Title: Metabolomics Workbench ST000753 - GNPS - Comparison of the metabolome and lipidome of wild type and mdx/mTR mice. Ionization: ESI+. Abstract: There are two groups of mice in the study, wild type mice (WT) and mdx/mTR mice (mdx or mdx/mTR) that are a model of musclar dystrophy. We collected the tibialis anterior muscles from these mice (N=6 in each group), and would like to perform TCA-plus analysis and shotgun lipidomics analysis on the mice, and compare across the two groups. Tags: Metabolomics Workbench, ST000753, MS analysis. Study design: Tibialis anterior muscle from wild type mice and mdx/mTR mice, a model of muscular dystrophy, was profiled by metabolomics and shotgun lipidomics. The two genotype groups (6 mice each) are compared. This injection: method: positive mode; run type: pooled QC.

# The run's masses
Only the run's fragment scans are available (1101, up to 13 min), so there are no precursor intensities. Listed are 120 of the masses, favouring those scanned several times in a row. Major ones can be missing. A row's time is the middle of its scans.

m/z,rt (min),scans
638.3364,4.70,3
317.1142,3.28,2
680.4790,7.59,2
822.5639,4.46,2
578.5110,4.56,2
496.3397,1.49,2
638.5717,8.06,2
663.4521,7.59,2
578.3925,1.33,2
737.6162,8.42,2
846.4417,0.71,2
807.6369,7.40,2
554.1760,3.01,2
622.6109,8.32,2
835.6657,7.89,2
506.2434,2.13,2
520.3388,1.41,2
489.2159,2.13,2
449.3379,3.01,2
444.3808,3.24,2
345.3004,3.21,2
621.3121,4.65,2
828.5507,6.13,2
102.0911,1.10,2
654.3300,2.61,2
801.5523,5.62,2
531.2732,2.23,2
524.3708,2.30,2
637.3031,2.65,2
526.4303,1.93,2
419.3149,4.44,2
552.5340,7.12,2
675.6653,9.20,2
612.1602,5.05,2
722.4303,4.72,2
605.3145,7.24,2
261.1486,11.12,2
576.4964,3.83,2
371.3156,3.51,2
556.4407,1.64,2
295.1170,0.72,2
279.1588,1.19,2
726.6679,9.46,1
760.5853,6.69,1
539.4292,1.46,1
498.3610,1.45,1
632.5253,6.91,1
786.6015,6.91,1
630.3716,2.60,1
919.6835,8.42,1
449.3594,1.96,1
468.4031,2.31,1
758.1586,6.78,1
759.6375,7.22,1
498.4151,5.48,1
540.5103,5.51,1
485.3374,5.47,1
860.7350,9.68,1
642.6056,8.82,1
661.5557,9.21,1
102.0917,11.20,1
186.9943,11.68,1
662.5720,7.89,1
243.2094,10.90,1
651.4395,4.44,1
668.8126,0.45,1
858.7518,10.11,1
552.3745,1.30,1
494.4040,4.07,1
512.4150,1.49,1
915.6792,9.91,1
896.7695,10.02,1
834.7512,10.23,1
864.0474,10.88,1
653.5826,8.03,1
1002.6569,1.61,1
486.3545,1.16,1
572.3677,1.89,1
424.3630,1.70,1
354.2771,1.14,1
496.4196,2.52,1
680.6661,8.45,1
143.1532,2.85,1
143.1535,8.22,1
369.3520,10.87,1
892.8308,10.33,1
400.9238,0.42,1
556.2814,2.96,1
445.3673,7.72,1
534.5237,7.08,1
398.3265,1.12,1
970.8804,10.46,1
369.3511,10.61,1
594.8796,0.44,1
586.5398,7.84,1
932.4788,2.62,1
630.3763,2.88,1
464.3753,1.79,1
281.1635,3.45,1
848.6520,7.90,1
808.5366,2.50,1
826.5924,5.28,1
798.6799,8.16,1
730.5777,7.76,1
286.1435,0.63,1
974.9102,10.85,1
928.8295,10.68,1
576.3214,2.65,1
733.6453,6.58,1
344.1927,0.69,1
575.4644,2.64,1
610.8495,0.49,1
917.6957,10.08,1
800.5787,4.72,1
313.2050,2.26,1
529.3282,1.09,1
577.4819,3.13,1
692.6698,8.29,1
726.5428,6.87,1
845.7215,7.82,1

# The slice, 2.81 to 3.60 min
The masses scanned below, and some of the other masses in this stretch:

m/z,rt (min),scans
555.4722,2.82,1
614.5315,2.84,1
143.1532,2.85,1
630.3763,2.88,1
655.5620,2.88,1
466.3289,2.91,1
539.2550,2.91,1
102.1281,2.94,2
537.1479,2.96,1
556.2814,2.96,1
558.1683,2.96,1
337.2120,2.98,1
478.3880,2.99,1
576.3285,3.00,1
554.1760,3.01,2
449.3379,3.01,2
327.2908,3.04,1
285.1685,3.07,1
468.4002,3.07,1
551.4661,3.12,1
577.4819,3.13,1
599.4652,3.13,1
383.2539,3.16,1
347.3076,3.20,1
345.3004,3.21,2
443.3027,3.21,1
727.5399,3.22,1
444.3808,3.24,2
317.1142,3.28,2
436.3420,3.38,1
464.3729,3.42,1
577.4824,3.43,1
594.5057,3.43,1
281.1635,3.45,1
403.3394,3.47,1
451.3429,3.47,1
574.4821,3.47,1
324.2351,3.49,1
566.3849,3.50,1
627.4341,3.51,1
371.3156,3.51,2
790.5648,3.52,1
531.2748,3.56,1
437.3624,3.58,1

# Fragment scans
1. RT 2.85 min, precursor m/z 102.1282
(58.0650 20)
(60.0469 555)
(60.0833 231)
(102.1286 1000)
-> Best ion formula, uncertain: C6H16N+.

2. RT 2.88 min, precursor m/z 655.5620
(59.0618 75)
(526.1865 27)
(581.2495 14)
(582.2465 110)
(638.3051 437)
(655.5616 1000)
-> Best ion formula, uncertain: C38H75N2O6+. Another ion of the same compound would help confirm this.

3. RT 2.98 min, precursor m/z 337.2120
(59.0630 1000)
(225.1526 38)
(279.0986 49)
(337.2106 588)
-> Best ion formula, uncertain: C18H29N2O4+. Some main peaks are unassigned, so the spectrum may be mixed.

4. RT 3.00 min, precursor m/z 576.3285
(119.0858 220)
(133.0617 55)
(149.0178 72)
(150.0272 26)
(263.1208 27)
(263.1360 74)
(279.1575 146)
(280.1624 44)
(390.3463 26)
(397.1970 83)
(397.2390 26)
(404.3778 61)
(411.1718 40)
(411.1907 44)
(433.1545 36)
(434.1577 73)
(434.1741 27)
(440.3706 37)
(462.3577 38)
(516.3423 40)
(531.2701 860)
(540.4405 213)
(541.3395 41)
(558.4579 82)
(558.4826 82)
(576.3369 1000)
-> Neutral losses: C2H7N to 531.2701. Fragments with one fitting formula: 119.0858 C9H11+.

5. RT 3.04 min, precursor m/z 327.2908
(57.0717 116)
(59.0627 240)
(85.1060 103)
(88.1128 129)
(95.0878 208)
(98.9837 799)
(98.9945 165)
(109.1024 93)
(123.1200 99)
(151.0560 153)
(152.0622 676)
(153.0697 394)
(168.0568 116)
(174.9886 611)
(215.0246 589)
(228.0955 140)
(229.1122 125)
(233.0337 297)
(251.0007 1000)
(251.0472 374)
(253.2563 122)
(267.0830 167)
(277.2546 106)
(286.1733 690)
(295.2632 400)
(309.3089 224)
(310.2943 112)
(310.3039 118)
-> Neutral losses: CH4O to 295.2632. Fragments with one fitting formula: 88.1128 C5H14N+.

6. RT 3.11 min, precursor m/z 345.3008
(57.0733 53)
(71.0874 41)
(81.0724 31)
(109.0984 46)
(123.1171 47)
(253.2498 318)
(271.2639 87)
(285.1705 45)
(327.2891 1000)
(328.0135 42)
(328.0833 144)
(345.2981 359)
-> Ion C20H41O4+, likely [M+H]+ of C20H40O4; structure open. A better scan would help confirm this.
Peak assignments:
345.2981 = C20H41O4+ (precursor)
327.2891 = C20H39O3+ loss of H2O
271.2639 = C17H35O2+ loss of C3H6O2
123.1171 = C9H15+

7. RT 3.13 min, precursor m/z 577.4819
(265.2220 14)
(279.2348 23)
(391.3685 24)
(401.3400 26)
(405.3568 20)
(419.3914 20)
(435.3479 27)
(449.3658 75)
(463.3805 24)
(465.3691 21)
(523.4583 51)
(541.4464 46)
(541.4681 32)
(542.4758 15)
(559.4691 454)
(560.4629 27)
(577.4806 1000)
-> Best ion formula, uncertain: C36H65O5+.
Peak assignments:
577.4806 = C36H65O5+ (precursor)
559.4691 = C36H63O4+ loss of H2O
463.3805 = C29H51O4+ loss of C7H14O
435.3479 = C27H47O4+ loss of C9H18O
405.3568 = C23H49O5+ loss of C13H16
401.3400 = C27H45O2+ loss of C9H20O3

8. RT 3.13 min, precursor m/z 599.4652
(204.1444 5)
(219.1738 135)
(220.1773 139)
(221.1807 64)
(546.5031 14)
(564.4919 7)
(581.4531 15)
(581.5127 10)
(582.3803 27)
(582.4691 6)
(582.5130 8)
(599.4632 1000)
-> Best ion formula, uncertain: C36H64NaO5+. Another ion of the same compound would help confirm this.

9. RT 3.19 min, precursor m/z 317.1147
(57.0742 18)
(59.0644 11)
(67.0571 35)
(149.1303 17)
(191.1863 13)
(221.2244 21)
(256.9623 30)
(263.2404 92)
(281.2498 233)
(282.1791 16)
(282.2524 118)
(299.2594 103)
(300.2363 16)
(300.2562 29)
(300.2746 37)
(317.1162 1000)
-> Ion formula C16H22KO4+; adduct and structure open. Another ion of the same compound would help confirm this.

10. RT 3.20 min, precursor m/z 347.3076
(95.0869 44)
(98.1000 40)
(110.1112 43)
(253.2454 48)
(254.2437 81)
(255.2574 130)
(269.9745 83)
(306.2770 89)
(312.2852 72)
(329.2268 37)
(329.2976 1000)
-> Ion C20H44O2P+, likely [M+H]+ of C20H43O2P; structure open.
Ranked candidates for C20H43O2P [M+H]+:
didecylphosphinic acid, CCCCCCCCCCP(=O)(O)CCCCCCCCCC: 0.48
8-dihexylphosphoryloctan-1-ol, CCCCCCP(=O)(CCCCCC)CCCCCCCCO: 0.09
none of these: 0.43

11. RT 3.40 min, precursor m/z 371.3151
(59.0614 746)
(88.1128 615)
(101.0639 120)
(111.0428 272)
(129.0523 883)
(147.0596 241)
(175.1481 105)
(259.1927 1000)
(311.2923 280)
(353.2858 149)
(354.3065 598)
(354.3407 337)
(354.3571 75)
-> Fragments with one fitting formula: 88.1128 C5H14N+, 59.0614 C2H7N2+.

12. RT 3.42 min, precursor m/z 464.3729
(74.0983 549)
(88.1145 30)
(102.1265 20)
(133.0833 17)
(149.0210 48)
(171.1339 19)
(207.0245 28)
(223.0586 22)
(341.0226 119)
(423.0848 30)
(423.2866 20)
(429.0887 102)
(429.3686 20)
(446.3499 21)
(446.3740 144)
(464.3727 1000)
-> Best ion formula, uncertain: C28H50NO4+. A better scan would help confirm this.

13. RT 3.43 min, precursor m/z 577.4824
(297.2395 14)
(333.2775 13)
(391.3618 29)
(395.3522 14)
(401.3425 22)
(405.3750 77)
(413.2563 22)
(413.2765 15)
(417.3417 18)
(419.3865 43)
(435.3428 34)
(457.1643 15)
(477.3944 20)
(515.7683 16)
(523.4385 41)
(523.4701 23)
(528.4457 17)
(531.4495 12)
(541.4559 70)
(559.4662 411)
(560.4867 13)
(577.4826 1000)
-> Best ion formula, uncertain: C36H65O5+. Another ion of the same compound would help confirm this.

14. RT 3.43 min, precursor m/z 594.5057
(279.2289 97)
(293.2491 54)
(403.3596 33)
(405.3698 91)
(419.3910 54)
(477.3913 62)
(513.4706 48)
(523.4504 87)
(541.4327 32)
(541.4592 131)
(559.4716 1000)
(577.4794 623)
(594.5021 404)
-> Ion C36H68NO5+, likely [M+NH4]+ of C36H64O5; structure open.
Peak assignments:
594.5021 = C36H68NO5+ (precursor)
577.4794 = C36H65O5+ loss of NH3
559.4716 = C36H63O4+ loss of H2O + NH3
541.4592 = C36H61O3+ loss of 2 H2O + NH3
523.4504 = C36H59O2+
477.3913 = C30H53O4+ loss of C6H15NO
405.3698 = C27H49O2+ loss of C9H19NO3
293.2491 = C19H33O2+

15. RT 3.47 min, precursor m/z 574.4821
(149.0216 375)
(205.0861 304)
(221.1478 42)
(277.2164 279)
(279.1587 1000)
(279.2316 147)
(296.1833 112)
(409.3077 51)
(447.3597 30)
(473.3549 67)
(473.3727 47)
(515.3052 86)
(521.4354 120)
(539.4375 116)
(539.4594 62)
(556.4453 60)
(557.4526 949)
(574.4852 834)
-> Best ion formula, uncertain: C36H64NO4+.
Peak assignments:
574.4852 = C36H64NO4+ (precursor)
557.4526 = C36H61O4+ loss of NH3
521.4354 = C36H57O2+ loss of 2 H2O + NH3
279.2316 = C18H31O2+
279.1587 = C16H23O4+
277.2164 = C18H29O2+
205.0861 = C12H13O3+

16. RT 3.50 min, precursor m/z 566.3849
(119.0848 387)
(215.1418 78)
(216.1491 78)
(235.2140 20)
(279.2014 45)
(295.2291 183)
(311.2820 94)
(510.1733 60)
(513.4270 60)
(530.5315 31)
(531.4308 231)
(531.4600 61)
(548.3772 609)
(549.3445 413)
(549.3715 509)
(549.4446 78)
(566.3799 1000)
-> Neutral losses: H2O to 548.3772. Fragments with one fitting formula: 119.0848 C9H11+.

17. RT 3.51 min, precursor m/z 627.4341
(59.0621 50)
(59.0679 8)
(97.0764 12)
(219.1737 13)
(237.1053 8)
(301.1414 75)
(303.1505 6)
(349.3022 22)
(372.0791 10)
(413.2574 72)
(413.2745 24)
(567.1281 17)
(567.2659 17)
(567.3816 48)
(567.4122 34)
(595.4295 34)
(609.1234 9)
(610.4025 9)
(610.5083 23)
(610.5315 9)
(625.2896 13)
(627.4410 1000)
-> Neutral losses: C2H4O2 to 567.4122. Fragments with one fitting formula: 97.0764 C5H9N2+.

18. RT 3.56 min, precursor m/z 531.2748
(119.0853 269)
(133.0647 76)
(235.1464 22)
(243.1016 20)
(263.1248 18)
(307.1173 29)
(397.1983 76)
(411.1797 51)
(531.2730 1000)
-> Fragments with one fitting formula: 119.0853 C9H11+. Candidate ion formulas, none certain: C28H44NaO6S+ 0.19.

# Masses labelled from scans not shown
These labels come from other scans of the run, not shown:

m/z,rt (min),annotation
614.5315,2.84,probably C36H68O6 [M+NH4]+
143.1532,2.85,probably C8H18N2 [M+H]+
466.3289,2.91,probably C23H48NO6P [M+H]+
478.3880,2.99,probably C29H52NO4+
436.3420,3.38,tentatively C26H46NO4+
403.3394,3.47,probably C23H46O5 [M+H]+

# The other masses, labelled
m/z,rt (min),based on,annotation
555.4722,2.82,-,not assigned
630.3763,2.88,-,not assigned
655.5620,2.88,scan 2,tentatively C38H75N2O6+
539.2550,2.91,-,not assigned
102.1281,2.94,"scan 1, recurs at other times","tentatively C6H16N+ (perhaps background, or a peak's tail)"
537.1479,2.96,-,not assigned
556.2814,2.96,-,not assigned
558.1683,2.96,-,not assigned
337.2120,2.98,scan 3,tentatively C18H29N2O4+ (the spectrum may be mixed)
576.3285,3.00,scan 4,not assigned
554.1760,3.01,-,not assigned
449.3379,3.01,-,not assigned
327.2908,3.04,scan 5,not assigned
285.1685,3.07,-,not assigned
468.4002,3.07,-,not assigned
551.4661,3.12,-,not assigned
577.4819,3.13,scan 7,tentatively C36H65O5+
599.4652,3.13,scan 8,tentatively C36H64NaO5+
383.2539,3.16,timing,probably [M+K]+ of the molecule that gives 345.3004 (C20H40O4)
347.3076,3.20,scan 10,probably C20H43O2P [M+H]+
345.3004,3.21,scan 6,probably C20H40O4 [M+H]+
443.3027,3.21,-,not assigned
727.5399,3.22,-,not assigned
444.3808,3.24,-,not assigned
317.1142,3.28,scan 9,probably C16H22KO4+
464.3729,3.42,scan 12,tentatively C28H50NO4+
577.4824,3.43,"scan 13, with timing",probably [M+H]+ of the molecule that gives 594.5057 (C36H64O5)
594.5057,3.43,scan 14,probably C36H64O5 [M+NH4]+
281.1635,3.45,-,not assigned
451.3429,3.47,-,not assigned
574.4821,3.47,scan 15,tentatively C36H64NO4+
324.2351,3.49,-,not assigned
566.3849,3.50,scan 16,not assigned
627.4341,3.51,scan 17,not assigned
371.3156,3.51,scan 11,not assigned
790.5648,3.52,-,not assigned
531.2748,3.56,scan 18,not assigned
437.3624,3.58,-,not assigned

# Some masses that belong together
- At 3.21 min, 2 masses probably come from one molecule, C20H40O4: 345.3004 [M+H]+ and 383.2539 [M+K]+.
- At 3.43 min, 2 masses probably come from one molecule, C36H64O5: 594.5057 [M+NH4]+ and 577.4824 [M+H]+.